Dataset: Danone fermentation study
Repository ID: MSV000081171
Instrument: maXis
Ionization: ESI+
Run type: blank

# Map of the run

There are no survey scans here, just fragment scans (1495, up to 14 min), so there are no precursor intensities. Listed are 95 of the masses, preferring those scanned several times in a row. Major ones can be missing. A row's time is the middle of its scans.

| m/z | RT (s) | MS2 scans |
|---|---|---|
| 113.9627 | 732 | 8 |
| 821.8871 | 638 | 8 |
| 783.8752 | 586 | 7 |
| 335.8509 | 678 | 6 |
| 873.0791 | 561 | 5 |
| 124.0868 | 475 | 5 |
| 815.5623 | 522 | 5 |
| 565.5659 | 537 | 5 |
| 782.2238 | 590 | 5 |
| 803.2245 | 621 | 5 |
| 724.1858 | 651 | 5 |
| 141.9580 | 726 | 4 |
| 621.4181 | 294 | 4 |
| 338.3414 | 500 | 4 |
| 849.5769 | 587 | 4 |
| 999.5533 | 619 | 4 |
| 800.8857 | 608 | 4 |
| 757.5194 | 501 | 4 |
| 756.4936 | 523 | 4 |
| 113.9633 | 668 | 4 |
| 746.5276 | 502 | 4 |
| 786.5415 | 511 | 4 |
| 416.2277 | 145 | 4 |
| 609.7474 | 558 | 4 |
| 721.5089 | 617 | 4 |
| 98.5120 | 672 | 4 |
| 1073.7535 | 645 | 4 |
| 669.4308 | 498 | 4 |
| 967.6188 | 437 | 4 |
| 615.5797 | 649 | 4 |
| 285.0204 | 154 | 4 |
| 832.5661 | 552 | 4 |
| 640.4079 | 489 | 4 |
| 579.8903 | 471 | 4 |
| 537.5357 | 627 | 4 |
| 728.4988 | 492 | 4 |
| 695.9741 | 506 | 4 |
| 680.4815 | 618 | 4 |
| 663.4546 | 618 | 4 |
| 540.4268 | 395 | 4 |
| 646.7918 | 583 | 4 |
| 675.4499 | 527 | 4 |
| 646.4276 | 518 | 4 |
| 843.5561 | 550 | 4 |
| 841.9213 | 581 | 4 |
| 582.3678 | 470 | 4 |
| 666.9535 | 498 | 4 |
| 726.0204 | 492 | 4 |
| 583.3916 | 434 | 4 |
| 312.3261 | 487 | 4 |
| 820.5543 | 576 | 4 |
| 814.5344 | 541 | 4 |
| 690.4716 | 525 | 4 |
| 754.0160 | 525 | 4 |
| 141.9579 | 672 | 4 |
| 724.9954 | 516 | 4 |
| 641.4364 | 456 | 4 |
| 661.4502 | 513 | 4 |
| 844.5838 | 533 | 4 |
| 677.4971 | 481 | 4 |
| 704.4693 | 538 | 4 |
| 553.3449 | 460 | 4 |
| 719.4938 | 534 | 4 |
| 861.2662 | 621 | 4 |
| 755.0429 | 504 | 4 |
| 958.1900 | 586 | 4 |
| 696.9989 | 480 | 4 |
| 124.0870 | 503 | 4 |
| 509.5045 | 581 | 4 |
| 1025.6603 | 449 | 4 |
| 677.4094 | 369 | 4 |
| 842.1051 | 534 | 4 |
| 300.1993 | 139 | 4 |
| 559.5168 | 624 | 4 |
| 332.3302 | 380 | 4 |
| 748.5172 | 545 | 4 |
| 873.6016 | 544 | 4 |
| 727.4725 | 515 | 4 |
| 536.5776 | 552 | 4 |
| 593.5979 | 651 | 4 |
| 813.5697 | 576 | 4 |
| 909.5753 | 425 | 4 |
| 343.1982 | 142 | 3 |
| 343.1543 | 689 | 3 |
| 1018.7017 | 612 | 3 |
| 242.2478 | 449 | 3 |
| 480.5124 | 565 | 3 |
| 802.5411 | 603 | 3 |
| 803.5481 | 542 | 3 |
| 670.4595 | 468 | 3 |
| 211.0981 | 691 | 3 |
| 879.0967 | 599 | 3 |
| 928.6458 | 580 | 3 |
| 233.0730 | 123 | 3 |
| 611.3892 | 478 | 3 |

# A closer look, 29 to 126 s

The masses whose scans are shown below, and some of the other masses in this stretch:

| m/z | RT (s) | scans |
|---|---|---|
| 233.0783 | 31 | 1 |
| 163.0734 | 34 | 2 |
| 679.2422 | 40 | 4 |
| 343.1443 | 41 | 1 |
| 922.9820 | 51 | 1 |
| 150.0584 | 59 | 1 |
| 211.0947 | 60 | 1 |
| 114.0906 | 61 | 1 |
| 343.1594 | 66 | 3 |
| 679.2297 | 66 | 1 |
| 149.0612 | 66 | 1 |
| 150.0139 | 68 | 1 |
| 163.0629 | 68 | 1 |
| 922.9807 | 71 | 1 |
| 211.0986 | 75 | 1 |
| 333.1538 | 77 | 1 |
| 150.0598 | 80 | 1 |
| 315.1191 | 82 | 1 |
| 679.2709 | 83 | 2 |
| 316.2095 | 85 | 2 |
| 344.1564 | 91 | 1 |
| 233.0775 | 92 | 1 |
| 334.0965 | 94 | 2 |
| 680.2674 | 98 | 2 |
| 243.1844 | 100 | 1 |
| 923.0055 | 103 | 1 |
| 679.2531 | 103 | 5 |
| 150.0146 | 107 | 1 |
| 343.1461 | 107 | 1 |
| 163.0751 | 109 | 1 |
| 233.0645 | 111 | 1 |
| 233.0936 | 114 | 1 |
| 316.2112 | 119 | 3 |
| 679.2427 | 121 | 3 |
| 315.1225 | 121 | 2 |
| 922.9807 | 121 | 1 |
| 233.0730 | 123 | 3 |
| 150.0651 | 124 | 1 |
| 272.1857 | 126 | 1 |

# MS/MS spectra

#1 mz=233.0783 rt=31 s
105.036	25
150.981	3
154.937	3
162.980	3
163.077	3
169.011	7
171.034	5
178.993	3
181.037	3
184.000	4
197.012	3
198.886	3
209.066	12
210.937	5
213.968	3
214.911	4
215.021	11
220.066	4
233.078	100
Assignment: Best ion formula, uncertain: C11H14NaO4+. A better scan would help confirm this.

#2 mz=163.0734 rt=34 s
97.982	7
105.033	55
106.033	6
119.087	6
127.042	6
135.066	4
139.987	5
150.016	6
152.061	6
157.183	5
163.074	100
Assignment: Unknown.

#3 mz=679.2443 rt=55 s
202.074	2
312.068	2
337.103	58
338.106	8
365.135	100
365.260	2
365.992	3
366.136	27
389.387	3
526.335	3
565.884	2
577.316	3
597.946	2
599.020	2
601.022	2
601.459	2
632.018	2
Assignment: Best ion formula, uncertain: C35H35N8O5S+. A better scan would help confirm this.
Structure candidates for C35H34N8O5S [M+H]+, most likely first:
  19% [C-]#[N+]C(=Cc1cc2c(s1)-c1ccc(N(C)CCOC(=O)NCc3ccc(COc4nc(N)nc5nc[nH]c45)cc3)cc1C2(C)C)C(=O)OC
  10% COC(=O)C(C#N)=Cc1cc2c(s1)-c1ccc(N(C)CCOC(=O)NCc3ccc(COc4nc(N)nc5nc[nH]c45)cc3)cc1C2(C)C
  71% none of these

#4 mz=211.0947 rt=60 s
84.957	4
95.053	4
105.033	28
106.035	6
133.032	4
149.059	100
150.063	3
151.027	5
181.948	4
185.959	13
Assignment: Best ion formula, uncertain: C9H16NaO4+. A better scan would help confirm this.

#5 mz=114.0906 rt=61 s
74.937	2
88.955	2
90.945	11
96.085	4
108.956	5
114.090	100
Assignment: The ion is C6H12NO+. A better scan would help confirm this.

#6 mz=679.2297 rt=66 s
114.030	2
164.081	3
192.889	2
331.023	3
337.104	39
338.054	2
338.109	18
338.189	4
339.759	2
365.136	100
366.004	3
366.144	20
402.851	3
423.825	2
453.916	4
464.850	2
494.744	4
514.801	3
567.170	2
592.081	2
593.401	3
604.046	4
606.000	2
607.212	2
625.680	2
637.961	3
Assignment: Tentative formulas, best first: C26H39N4O17+, score 0.10.

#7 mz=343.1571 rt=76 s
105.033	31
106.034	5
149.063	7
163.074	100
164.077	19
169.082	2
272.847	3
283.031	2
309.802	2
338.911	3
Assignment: Tentative formulas, best first: C17H27O5S+, score 0.08.

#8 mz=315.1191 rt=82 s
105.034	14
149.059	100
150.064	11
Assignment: Tentative formulas, best first: C13H19N2O7+, score 0.50.

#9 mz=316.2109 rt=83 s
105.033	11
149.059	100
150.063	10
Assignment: Best ion formula, uncertain: C16H30NO5+. A better scan would help confirm this.
Fragment ions:
  149.059 C9H9O2+
  105.033 C7H5O+

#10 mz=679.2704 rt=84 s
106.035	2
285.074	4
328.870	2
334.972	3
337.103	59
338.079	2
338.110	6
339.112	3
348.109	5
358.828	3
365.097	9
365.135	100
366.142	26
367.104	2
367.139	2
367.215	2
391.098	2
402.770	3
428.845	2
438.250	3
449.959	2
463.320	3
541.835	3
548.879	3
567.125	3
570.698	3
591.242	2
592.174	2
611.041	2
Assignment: Tentative formulas, best first: C32H43N2O14+, score 0.11.

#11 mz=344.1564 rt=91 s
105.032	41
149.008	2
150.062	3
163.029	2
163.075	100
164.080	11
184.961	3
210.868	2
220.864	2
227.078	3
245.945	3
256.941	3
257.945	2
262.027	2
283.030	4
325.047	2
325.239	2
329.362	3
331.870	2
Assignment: [M+H]+ of C20H22O5; a weak lead is Di(propylene glycol) dibenzoate, CC(COCC(C)OC(=O)c1ccccc1)OC(=O)c1ccccc1 or something close to it. The selected precursor is its M+1 isotope peak.

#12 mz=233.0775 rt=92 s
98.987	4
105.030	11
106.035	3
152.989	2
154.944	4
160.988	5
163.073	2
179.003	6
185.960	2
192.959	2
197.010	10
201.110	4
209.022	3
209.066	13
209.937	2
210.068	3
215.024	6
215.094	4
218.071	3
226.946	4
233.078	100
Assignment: The ion is C11H14NaO4+. This ion alone may not settle the call.

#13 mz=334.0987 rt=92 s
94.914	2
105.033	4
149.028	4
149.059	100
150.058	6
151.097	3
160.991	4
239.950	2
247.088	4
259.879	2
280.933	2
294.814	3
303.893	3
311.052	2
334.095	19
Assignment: [M+K]+ of C14H21N3O2S; probably sumatriptan, CNS(=O)(=O)Cc1ccc2[nH]cc(CCN(C)C)c2c1 or a near isomer. This ion alone may not settle the call.
Fragment ions:
  334.095 C14H21KN3O2S+ precursor
  150.058 C5H12NO2S+ (loss of C9H9KN2)

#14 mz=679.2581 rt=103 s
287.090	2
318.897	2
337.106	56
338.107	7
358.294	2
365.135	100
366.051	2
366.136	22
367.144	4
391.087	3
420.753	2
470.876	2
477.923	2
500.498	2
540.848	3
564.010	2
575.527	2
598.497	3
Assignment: Tentative formulas, best first: C31H44NaO15+, score 0.14.

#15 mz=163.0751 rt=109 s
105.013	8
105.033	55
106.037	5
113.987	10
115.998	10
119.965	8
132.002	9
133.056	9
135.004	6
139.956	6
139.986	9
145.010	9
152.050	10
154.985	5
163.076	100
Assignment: Likely formula C10H10O2 ([M+H]+, ion C10H11O2+).

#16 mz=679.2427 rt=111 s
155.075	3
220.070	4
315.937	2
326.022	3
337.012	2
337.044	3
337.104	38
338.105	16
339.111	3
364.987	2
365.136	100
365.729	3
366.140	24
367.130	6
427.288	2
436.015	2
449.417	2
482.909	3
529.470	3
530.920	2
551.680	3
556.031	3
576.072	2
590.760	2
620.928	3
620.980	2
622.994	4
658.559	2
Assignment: Best ion formula, uncertain: C35H35N8O5S+. A better scan would help confirm this.
Structure candidates for C35H34N8O5S [M+H]+, most likely first:
  19% [C-]#[N+]C(=Cc1cc2c(s1)-c1ccc(N(C)CCOC(=O)NCc3ccc(COc4nc(N)nc5nc[nH]c45)cc3)cc1C2(C)C)C(=O)OC
  10% COC(=O)C(C#N)=Cc1cc2c(s1)-c1ccc(N(C)CCOC(=O)NCc3ccc(COc4nc(N)nc5nc[nH]c45)cc3)cc1C2(C)C
  71% none of these

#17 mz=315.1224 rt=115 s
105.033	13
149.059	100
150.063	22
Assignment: [M+H]+ of C18H18O5; best candidate, uncertain: Diethylene glycol dibenzoate, O=C(OCCOCCOC(=O)c1ccccc1)c1ccccc1.
Fragment ions:
  149.059 C9H9O2+ (loss of C9H10O3)
  105.033 C7H5O+
Structure candidates for C18H18O5 [M+H]+, most likely first:
  62% Diethylene glycol dibenzoate, O=C(OCCOCCOC(=O)c1ccccc1)c1ccccc1
  38% none of these

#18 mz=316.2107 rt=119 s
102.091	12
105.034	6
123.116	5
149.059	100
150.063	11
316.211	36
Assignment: Likely formula C16H29NO5 ([M+H]+, ion C16H30NO5+). A better scan would help confirm this.
Fragment ions:
  316.211 C16H30NO5+ precursor
  149.059 C9H9O2+
  123.116 C9H15+ (loss of C7H15NO5)
  105.034 C7H5O+
  102.091 C5H12NO+
Structure candidates for C16H29NO5 [M+H]+, most likely first:
  15% COC(=O)CCC(=O)OCCN1C(C)(C)CC(O)CC1(C)C
  4% COC(=O)CCC(=O)OC1CC(C)(C)N(CCO)C(C)(C)C1 (in silico)
  81% none of these

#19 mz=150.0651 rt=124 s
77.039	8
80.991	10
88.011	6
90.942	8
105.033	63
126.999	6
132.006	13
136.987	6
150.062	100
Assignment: Best ion formula, uncertain: C7H8N3O+. A better scan would help confirm this.

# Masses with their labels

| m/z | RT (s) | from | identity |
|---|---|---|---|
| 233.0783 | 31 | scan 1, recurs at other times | tentatively C11H14NaO4+ (perhaps background, or a peak's tail) |
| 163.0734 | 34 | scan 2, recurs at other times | unlabelled (perhaps background, or a peak's tail) |
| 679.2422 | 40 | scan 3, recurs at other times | tentatively C35H35N8O5S+ (perhaps background, or a peak's tail) |
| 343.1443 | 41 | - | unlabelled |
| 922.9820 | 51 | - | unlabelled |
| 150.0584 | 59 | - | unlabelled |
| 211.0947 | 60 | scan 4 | tentatively C9H16NaO4+ |
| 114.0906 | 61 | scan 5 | probably C6H12NO+ |
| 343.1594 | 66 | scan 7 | unlabelled |
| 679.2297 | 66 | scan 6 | unlabelled |
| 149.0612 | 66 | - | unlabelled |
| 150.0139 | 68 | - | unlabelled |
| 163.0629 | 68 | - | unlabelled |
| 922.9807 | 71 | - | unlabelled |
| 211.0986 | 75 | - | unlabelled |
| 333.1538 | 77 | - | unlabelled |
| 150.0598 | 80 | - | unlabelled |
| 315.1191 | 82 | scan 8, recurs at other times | unlabelled (perhaps background, or a peak's tail) |
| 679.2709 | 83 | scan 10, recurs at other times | unlabelled (perhaps background, or a peak's tail) |
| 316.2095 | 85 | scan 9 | tentatively C16H30NO5+ |
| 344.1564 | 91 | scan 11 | perhaps an isotope peak of C20H23O5+ |
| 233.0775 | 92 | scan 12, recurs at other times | probably C11H14NaO4+ (perhaps background, or a peak's tail) |
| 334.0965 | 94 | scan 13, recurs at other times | likely sumatriptan or an isomer, C14H21N3O2S [M+K]+ (perhaps background, or a peak's tail) |
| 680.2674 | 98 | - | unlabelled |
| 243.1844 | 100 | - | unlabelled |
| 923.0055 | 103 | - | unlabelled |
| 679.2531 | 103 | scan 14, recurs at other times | unlabelled (perhaps background, or a peak's tail) |
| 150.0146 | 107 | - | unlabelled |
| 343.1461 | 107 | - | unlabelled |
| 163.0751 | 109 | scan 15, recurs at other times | probably C10H10O2 [M+H]+ (perhaps background, or a peak's tail) |
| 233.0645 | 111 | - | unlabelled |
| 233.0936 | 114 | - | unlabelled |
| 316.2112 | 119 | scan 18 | probably C16H29NO5 [M+H]+ |
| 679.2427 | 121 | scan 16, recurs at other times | tentatively C35H35N8O5S+ (perhaps background, or a peak's tail) |
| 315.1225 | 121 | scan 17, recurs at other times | tentatively Diethylene glycol dibenzoate, C18H18O5 [M+H]+, usually a lab contaminant (perhaps background, or a peak's tail) |
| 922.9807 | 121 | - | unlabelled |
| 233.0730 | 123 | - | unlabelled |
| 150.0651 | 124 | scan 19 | tentatively C7H8N3O+ |
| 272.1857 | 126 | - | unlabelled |